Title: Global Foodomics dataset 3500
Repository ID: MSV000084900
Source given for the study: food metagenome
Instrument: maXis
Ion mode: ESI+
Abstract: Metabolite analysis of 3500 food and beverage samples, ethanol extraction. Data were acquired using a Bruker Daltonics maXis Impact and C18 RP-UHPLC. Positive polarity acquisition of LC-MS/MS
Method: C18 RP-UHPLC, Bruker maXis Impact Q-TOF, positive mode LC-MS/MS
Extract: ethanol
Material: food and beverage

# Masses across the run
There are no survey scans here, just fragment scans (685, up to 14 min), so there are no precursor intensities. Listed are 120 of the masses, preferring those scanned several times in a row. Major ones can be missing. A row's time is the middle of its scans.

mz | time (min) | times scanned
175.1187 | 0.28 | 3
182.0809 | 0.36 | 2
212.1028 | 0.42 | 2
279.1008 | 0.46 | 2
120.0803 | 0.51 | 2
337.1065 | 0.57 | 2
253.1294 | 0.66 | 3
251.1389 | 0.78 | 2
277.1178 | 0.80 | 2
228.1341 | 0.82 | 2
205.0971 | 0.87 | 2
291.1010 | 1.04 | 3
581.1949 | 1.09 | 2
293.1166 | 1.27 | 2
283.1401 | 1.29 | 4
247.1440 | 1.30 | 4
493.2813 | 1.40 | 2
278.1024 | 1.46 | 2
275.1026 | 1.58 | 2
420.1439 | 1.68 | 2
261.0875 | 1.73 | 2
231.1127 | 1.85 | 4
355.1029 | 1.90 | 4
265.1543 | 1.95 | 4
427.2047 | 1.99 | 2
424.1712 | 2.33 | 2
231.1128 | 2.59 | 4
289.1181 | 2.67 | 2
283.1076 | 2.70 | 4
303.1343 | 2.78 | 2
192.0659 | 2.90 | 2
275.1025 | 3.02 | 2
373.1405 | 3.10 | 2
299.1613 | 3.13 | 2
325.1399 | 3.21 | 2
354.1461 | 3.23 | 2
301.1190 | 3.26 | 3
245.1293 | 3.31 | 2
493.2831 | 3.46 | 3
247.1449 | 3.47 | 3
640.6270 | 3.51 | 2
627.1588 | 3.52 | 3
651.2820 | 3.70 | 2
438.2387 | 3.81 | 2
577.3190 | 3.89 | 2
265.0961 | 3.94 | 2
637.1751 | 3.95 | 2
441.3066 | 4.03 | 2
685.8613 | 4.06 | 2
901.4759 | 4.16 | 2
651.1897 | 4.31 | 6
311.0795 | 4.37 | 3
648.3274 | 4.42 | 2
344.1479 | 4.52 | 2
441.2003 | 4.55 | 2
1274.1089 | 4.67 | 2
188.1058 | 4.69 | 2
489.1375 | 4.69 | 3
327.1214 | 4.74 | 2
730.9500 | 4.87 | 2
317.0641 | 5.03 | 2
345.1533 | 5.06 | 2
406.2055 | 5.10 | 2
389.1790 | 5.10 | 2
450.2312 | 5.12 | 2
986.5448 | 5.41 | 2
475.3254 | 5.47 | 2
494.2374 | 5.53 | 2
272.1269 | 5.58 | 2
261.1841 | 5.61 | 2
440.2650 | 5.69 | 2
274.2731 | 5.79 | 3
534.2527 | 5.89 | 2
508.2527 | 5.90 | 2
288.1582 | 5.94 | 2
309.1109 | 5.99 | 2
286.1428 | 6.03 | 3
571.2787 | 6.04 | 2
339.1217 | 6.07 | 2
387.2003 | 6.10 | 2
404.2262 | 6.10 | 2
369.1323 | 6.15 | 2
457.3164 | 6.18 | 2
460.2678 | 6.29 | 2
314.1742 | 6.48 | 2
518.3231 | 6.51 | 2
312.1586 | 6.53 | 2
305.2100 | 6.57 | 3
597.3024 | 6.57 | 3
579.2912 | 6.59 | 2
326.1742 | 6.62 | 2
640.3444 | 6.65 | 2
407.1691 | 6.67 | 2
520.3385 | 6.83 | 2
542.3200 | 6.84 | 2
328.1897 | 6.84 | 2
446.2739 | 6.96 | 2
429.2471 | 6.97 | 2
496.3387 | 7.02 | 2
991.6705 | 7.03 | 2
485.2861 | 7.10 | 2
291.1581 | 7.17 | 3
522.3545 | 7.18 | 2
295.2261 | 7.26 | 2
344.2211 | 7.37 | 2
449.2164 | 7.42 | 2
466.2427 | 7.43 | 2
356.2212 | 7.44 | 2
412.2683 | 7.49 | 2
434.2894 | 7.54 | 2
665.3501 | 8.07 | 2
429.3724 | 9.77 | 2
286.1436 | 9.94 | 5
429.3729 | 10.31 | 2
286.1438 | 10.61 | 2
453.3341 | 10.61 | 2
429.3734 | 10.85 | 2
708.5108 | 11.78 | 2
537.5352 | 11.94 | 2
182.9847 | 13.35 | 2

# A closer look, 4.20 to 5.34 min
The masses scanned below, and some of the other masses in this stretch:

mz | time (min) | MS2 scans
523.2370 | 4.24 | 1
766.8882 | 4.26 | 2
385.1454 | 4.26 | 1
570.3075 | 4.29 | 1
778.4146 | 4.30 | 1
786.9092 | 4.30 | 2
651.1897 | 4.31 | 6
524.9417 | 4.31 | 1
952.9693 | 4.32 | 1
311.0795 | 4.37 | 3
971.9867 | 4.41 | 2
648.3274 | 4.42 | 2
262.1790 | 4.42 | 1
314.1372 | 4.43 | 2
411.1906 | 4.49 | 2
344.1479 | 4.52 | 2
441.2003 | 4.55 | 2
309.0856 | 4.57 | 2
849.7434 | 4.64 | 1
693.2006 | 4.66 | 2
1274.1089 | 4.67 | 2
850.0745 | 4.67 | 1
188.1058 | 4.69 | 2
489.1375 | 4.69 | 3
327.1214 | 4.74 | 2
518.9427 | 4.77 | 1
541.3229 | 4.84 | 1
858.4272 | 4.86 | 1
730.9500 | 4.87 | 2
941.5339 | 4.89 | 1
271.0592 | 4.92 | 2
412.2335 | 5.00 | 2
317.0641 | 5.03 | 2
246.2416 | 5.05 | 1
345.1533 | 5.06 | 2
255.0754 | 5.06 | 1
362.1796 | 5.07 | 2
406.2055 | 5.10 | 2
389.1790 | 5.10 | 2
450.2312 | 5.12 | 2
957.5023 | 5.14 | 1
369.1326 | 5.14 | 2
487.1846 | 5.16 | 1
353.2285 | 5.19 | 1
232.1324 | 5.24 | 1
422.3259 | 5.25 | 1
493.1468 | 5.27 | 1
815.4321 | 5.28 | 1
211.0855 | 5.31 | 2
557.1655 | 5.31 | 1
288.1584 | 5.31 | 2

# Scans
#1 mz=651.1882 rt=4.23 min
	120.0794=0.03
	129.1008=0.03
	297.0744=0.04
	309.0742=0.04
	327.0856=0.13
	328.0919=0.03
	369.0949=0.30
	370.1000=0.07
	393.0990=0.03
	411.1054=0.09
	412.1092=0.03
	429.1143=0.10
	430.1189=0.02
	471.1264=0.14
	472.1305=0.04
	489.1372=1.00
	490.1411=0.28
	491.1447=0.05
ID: C30H35O16+; most likely C30H34O16 as [M+H]+. No structure assigned.
Peaks:
- m/z 489.1372 C24H25O11+
- m/z 471.1264 C24H23O10+
- m/z 429.1143 C22H21O9+
- m/z 411.1054 C22H19O8+
- m/z 369.0949 C20H17O7+
- m/z 327.0856 C18H15O6+
- m/z 309.0742 C18H13O5+

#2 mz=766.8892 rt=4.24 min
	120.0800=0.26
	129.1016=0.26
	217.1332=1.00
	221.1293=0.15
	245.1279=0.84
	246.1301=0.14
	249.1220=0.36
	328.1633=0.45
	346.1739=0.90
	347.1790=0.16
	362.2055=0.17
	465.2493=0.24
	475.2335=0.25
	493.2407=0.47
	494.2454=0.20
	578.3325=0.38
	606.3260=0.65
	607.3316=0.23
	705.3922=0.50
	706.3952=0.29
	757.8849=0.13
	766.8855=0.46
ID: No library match. No confident formula.

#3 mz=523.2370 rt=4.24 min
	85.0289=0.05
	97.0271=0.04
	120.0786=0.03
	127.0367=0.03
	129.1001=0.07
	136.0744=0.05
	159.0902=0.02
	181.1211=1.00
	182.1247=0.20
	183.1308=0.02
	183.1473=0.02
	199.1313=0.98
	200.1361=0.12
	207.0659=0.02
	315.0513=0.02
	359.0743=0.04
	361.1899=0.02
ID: C23H39O13+; most likely C23H38O13 as [M+H]+. No structure assigned.
Peaks:
- m/z 199.1313 C11H19O3+
- m/z 181.1211 C11H17O2+
- m/z 85.0289 C4H5O2+

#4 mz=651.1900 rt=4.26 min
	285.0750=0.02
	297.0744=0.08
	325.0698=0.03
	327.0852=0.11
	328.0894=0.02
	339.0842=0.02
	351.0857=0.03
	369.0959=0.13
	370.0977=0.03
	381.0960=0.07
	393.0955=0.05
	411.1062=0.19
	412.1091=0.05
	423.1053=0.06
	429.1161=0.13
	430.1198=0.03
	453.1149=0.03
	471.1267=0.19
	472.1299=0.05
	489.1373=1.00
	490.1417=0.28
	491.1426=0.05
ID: C30H35O16+; most likely C30H34O16 as [M+H]+. No structure assigned.
Peaks:
- m/z 489.1373 C24H25O11+
- m/z 471.1267 C24H23O10+
- m/z 429.1161 C22H21O9+
- m/z 423.1053 C23H19O8+
- m/z 411.1062 C22H19O8+
- m/z 393.0955 C22H17O7+
- m/z 381.0960 C21H17O7+
- m/z 369.0959 C20H17O7+
- m/z 327.0852 C18H15O6+
- m/z 297.0744 C17H13O5+

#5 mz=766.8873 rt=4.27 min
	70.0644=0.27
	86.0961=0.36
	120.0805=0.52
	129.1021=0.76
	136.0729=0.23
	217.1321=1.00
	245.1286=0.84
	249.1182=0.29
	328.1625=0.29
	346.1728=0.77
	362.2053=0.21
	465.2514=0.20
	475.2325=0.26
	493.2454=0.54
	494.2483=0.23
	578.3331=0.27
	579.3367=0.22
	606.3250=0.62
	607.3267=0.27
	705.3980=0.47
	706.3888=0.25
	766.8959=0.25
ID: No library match. No confident formula. Fragments with one fitting formula: 120.0805 C8H10N+, 86.0961 C5H12N+, 70.0644 C4H8N+. Commonly read as 120.0805 (phenylalanine immonium), 86.0961 (leucine or isoleucine immonium), 70.0644 (proline immonium), though other structures fit.

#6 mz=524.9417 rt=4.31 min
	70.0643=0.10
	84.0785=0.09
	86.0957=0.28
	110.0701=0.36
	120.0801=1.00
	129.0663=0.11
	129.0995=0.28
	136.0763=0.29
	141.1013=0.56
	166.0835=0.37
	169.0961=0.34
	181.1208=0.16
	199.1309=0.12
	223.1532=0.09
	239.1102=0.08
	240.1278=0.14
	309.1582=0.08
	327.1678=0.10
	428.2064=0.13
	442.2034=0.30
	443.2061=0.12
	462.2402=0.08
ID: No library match. No confident formula. Fragments with one fitting formula: 86.0957 C5H12N+, 70.0643 C4H8N+. Commonly read as 86.0957 (leucine or isoleucine immonium), though other structures fit.

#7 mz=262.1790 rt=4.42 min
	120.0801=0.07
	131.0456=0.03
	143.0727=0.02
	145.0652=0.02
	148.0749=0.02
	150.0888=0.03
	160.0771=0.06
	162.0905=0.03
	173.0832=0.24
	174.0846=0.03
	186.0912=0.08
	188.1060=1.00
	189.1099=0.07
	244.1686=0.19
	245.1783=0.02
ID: [M+H]+ of C16H23NO2; best candidate, uncertain: Bufuralol, CCc1cccc2cc(C(O)CNC(C)(C)C)oc12. Class: Indoles and derivatives.
Structure candidates for C16H23NO2 [M+H]+, most likely first:
- Bufuralol, CCc1cccc2cc(C(O)CNC(C)(C)C)oc12: 0.64
- 5-(1-hydroxypentyl)-3,6,7-trimethyl-1,3-dihydroindol-2-one, CCCCC(O)c1cc2c(c(C)c1C)NC(=O)C2C: 0.04
- something else: 0.32
Peaks:
- m/z 244.1686 C16H22NO+ (H2O lost)
- m/z 188.1060 C12H14NO+ (C4H10O lost)
- m/z 120.0801 C8H10N+

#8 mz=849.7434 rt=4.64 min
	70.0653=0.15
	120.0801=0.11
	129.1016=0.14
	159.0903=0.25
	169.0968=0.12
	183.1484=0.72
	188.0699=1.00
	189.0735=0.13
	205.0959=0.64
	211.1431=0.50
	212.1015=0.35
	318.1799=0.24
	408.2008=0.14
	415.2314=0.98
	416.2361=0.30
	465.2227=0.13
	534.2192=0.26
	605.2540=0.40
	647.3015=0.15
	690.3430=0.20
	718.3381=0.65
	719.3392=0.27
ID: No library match. No confident formula. Fragments with one fitting formula: 70.0653 C4H8N+.

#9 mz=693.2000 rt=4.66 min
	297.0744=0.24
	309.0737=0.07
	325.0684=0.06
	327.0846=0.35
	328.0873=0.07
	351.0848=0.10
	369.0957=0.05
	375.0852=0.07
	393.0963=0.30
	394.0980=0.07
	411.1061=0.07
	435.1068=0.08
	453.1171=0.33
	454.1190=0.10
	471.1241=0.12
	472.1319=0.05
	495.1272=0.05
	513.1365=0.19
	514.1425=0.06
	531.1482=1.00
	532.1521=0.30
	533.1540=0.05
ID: C32H37O17+; most likely C32H36O17 as [M+H]+. No structure assigned.
Peaks:
- m/z 531.1482 C26H27O12+
- m/z 513.1365 C26H25O11+
- m/z 495.1272 C26H23O10+
- m/z 471.1241 C24H23O10+
- m/z 453.1171 C24H21O9+
- m/z 435.1068 C24H19O8+
- m/z 411.1061 C22H19O8+
- m/z 393.0963 C22H17O7+
- m/z 375.0852 C22H15O6+
- m/z 369.0957 C20H17O7+
- m/z 351.0848 C20H15O6+
- m/z 327.0846 C18H15O6+
- m/z 325.0684 C18H13O6+
- m/z 309.0737 C18H13O5+
- m/z 297.0744 C17H13O5+

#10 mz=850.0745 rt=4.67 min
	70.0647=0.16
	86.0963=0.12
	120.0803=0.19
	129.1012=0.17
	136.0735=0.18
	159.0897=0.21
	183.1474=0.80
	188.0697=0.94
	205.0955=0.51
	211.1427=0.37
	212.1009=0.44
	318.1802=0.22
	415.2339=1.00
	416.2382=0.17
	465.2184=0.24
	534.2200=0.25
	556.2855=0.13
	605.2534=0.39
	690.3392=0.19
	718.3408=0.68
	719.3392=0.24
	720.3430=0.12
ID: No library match. No confident formula. Fragments with one fitting formula: 120.0803 C8H10N+, 86.0963 C5H12N+, 70.0647 C4H8N+. Commonly read as 120.0803 (phenylalanine immonium), 70.0647 (proline immonium), though other structures fit.

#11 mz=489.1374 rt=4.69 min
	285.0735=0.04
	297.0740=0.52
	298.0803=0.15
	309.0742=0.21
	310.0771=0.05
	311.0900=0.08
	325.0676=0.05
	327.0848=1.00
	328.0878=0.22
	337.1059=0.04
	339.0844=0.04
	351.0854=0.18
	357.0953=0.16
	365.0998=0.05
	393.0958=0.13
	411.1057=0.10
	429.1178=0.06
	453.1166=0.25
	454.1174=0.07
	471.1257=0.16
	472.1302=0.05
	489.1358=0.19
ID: C24H25O11+; most likely C24H24O11 as [M+H]+. No structure assigned. Class: Flavonoids.
Structure candidates for C24H24O11 [M+H]+, most likely first:
- COc1ccc(-c2cc(=O)c3c(O)cc(O)c(C4OC(COC(C)=O)C(O)C(O)C4O)c3o2)cc1 (in silico): 0.13
- something else: 0.87
Peaks:
- m/z 489.1358 precursor
- m/z 471.1257 C24H23O10+ (H2O lost)
- m/z 453.1166 C24H21O9+ (2 H2O lost)
- m/z 429.1178 C22H21O9+ (C2H4O2 lost)
- m/z 411.1057 C22H19O8+ (C2H6O3 lost)
- m/z 393.0958 C22H17O7+
- m/z 365.0998 C21H17O6+
- m/z 357.0953 C19H17O7+
- m/z 351.0854 C20H15O6+
- m/z 339.0844 C19H15O6+
- m/z 337.1059 C20H17O5+
- m/z 327.0848 C18H15O6+
- m/z 325.0676 C18H13O6+
- m/z 311.0900 C18H15O5+
- m/z 309.0742 C18H13O5+
- m/z 297.0740 C17H13O5+
- m/z 285.0735 C16H13O5+

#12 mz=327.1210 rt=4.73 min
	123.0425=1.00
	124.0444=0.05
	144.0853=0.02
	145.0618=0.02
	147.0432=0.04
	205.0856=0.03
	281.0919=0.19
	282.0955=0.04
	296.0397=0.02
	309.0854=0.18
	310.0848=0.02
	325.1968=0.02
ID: Ion formula probably C19H19O5+. A better scan would help confirm this.
Peaks:
- m/z 147.0432 C9H7O2+
- m/z 123.0425 C7H7O2+

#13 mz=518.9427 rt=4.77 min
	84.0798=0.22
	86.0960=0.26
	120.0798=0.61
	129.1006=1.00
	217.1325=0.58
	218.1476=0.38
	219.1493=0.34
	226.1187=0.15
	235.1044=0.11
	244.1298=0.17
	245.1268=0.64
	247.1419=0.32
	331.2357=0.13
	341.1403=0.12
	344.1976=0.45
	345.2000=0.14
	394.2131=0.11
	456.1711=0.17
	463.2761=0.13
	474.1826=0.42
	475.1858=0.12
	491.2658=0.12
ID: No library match. No confident formula. Fragments with one fitting formula: 86.0960 C5H12N+, 84.0798 C5H10N+. Commonly read as 86.0960 (leucine or isoleucine immonium), 84.0798 (lysine or pipecolate immonium), though other structures fit.

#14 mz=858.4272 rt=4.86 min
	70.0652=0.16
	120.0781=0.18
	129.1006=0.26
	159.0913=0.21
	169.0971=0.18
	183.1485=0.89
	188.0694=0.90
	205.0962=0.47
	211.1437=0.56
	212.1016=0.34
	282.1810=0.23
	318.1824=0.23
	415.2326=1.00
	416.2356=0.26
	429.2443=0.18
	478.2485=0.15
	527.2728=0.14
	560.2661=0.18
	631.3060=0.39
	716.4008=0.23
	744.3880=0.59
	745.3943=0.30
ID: Ion formula probably C47H56N9O7+.
Peaks:
- m/z 282.1810 C14H24N3O3+
- m/z 212.1016 C9H14N3O3+
- m/z 211.1437 C11H19N2O2+
- m/z 205.0962 C11H13N2O2+
- m/z 188.0694 C11H10NO2+
- m/z 183.1485 C10H19N2O+
- m/z 169.0971 C8H13N2O2+
- m/z 159.0913 C10H11N2+
- m/z 129.1006 C6H13N2O+
- m/z 70.0652 C4H8N+

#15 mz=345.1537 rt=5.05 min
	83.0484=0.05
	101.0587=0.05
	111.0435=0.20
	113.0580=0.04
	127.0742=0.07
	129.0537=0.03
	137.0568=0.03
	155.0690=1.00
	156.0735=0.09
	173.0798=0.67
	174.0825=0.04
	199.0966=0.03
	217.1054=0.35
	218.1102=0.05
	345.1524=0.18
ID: The ion is C16H25O8+.
Peaks:
- m/z 345.1524 precursor
- m/z 217.1054 C10H17O5+
- m/z 173.0798 C8H13O4+
- m/z 155.0690 C8H11O3+
- m/z 127.0742 C7H11O2+
- m/z 113.0580 C6H9O2+
- m/z 111.0435 C6H7O2+
- m/z 101.0587 C5H9O2+
- m/z 83.0484 C5H7O+

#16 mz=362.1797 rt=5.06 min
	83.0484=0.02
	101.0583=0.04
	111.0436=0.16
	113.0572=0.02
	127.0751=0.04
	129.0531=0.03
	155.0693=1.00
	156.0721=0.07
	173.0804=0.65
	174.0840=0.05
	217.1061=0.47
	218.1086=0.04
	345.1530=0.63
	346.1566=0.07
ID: The ion is C16H28NO8+. Class: Carboxylic acids and derivatives.
Peaks:
- m/z 345.1530 C16H25O8+ (NH3 lost)
- m/z 217.1061 C10H17O5+
- m/z 173.0804 C8H13O4+
- m/z 155.0693 C8H11O3+
- m/z 127.0751 C7H11O2+
- m/z 111.0436 C6H7O2+
- m/z 101.0583 C5H9O2+

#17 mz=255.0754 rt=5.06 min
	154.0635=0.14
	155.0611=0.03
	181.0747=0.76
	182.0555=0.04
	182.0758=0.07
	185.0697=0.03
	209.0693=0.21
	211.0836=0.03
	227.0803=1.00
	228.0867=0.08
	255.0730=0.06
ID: The ion is C14H11N2O3+.
Peaks:
- m/z 255.0730 precursor
- m/z 227.0803 C13H11N2O2+ (CO lost)
- m/z 209.0693 C13H9N2O+ (CH2O2 lost)
- m/z 181.0747 C12H9N2+ (C2H2O3 lost)
- m/z 154.0635 C11H8N+

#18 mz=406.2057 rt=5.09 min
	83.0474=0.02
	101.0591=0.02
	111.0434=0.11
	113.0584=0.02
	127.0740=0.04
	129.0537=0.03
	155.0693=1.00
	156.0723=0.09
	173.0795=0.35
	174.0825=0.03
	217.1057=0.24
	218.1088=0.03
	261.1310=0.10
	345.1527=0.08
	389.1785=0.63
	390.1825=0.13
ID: [M+NH4]+ of C18H28O9; best candidate, uncertain: 1,4,7,14,17-pentaoxacyclotricosane-8,13,18,23-tetrone, O=C1CCCCC(=O)OCCOC(=O)CCCCC(=O)OCCOCCO1.
Structure candidates for C18H28O9 [M+NH4]+, most likely first:
- 1,4,7,14,17-pentaoxacyclotricosane-8,13,18,23-tetrone, O=C1CCCCC(=O)OCCOC(=O)CCCCC(=O)OCCOCCO1: 0.65
- something else: 0.35
Peaks:
- m/z 389.1785 C18H29O9+ (NH3 lost)
- m/z 345.1527 C16H25O8+ (C2H7NO lost)
- m/z 261.1310 C12H21O6+
- m/z 217.1057 C10H17O5+
- m/z 173.0795 C8H13O4+
- m/z 155.0693 C8H11O3+
- m/z 127.0740 C7H11O2+
- m/z 111.0434 C6H7O2+

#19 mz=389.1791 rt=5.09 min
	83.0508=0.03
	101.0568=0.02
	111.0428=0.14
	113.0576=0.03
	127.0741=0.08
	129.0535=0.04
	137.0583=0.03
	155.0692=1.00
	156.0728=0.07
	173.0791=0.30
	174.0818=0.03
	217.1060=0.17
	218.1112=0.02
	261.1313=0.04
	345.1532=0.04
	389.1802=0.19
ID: Appears at about the same time as scan 18, and the two masses fit one molecule, C18H28O9, as [M+NH4]+ there and [M+H]+ here. [M+H]+ of C18H28O9; best candidate, uncertain: 1,4,7,14,17-pentaoxacyclotricosane-8,13,18,23-tetrone, O=C1CCCCC(=O)OCCOC(=O)CCCCC(=O)OCCOCCO1.
Structure candidates for C18H28O9 [M+H]+, most likely first:
- 1,4,7,14,17-pentaoxacyclotricosane-8,13,18,23-tetrone, O=C1CCCCC(=O)OCCOC(=O)CCCCC(=O)OCCOCCO1: 0.65
- something else: 0.35
Peaks:
- m/z 389.1802 precursor
- m/z 345.1532 C16H25O8+ (C2H4O lost)
- m/z 217.1060 C10H17O5+
- m/z 173.0791 C8H13O4+
- m/z 155.0692 C8H11O3+
- m/z 129.0535 C6H9O3+
- m/z 127.0741 C7H11O2+
- m/z 111.0428 C6H7O2+

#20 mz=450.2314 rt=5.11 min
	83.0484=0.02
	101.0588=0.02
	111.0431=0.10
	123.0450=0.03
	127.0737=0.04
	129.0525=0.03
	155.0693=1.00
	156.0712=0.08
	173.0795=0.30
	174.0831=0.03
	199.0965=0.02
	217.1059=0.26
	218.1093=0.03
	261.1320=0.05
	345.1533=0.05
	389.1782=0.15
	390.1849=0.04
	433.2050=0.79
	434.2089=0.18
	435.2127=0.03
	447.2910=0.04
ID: Likely 1,4,7,14,17,20-hexaoxacyclohexacosane-8,13,21,26-tetrone, O=C1CCCCC(=O)OCCOCCOC(=O)CCCCC(=O)OCCOCCO1 (C20H32O10, [M+NH4]+).
Structure candidates for C20H32O10 [M+NH4]+, most likely first:
- 1,4,7,14,17,20-hexaoxacyclohexacosane-8,13,21,26-tetrone, O=C1CCCCC(=O)OCCOCCOC(=O)CCCCC(=O)OCCOCCO1: 0.74
- something else: 0.26
Peaks:
- m/z 433.2050 C20H33O10+ (NH3 lost)
- m/z 389.1782 C18H29O9+ (C2H7NO lost)
- m/z 345.1533 C16H25O8+
- m/z 261.1320 C12H21O6+
- m/z 217.1059 C10H17O5+
- m/z 173.0795 C8H13O4+
- m/z 155.0693 C8H11O3+
- m/z 127.0737 C7H11O2+
- m/z 111.0431 C6H7O2+

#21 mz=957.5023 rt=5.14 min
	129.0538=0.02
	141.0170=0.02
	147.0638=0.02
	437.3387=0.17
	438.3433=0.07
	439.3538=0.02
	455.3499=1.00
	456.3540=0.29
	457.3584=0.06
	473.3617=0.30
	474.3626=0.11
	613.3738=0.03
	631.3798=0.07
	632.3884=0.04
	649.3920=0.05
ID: C48H77O19+; most likely C48H76O19 as [M+H]+. No structure assigned.
Peaks:
- m/z 631.3798 C36H55O9+
- m/z 473.3617 C30H49O4+
- m/z 455.3499 C30H47O3+
- m/z 437.3387 C30H45O2+

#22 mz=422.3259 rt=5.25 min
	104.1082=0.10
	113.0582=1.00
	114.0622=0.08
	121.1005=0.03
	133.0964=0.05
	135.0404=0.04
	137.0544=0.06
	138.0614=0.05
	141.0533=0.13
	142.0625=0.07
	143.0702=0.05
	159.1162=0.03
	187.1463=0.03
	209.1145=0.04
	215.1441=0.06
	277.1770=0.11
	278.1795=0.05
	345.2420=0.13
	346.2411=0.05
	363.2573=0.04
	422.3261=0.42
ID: The ion is C25H44NO4+. Class: Prenol lipids.
Peaks:
- m/z 422.3261 precursor
- m/z 345.2420 C22H33O3+
- m/z 277.1770 C17H25O3+
- m/z 215.1441 C15H19O+
- m/z 209.1145 C12H17O3+
- m/z 143.0702 C7H11O3+
- m/z 141.0533 C7H9O3+
- m/z 113.0582 C6H9O2+

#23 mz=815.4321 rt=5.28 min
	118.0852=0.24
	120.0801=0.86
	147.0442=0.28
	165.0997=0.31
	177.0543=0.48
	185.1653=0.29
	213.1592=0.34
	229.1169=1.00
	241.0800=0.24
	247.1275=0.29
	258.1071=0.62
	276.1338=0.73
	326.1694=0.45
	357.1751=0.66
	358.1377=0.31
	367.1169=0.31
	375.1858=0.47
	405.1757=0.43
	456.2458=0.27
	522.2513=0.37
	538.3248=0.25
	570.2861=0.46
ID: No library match. No confident formula. Fragments with one fitting formula: 118.0852 C5H12NO2+.

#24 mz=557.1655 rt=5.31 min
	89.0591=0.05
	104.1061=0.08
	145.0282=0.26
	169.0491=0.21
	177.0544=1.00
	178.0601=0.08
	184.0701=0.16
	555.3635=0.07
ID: Ion formula probably C28H29O12+.
Peaks:
- m/z 177.0544 C10H9O3+
- m/z 169.0491 C8H9O4+
- m/z 145.0282 C9H5O2+
- m/z 89.0591 C4H9O2+

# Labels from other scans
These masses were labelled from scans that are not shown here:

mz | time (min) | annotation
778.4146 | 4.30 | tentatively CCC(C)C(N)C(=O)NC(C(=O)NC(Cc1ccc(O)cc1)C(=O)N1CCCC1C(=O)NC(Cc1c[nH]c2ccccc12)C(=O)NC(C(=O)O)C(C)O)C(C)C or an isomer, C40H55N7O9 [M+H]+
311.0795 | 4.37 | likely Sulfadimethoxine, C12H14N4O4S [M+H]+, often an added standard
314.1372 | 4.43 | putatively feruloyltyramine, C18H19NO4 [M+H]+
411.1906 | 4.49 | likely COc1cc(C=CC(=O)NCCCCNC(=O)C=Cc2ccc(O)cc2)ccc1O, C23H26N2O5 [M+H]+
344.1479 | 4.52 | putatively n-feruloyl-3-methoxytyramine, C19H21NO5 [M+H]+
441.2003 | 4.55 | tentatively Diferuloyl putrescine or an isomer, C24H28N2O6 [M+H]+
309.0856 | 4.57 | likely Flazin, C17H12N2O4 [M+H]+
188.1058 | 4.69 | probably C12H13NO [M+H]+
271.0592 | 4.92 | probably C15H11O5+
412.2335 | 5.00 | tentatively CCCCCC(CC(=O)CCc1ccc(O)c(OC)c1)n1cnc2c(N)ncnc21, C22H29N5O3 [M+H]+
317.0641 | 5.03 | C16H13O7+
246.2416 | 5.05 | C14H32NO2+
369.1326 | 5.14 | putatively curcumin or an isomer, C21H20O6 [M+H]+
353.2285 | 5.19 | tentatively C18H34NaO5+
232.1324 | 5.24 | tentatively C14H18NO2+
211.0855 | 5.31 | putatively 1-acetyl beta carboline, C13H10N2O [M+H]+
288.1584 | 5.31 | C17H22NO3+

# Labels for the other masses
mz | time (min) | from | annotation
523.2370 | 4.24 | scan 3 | probably C23H38O13 [M+H]+
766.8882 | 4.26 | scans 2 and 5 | not assigned
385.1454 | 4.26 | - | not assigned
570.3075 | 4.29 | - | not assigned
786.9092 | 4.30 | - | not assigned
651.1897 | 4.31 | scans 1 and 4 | probably C30H34O16 [M+H]+
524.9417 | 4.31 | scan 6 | not assigned
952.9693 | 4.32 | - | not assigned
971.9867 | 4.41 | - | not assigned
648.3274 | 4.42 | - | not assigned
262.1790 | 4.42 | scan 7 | tentatively Bufuralol, C16H23NO2 [M+H]+
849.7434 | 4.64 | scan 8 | not assigned
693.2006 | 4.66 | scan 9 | probably C32H36O17 [M+H]+
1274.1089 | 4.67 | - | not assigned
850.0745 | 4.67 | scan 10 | not assigned
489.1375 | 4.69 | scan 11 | probably C24H24O11 [M+H]+
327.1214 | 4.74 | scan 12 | tentatively C19H19O5+
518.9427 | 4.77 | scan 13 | not assigned
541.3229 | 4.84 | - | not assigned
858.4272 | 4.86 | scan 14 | tentatively C47H56N9O7+
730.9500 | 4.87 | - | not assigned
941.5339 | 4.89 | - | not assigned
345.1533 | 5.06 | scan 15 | C16H25O8+
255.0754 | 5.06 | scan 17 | C14H11N2O3+
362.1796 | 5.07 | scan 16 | C16H28NO8+
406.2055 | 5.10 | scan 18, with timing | probably [M+NH4]+ of the molecule that gives 389.1790 (C18H28O9), usually a lab contaminant
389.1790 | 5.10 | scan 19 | tentatively 1,4,7,14,17-pentaoxacyclotricosane-8,13,18,23-tetrone, C18H28O9 [M+H]+, usually a lab contaminant
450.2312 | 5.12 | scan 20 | likely 1,4,7,14,17,20-hexaoxacyclohexacosane-8,13,21,26-tetrone, C20H32O10 [M+NH4]+, usually a lab contaminant
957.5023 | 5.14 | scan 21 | probably C48H76O19 [M+H]+
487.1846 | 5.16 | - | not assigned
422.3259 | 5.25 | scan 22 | C25H44NO4+
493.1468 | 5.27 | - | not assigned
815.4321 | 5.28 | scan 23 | not assigned
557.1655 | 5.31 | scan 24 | tentatively C28H29O12+

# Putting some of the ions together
- At 5.10 min, 2 masses probably come from one molecule, tentatively 1,4,7,14,17-pentaoxacyclotricosane-8,13,18,23-tetrone (C18H28O9), usually a lab contaminant: 389.1790 [M+H]+ and 406.2055 [M+NH4]+.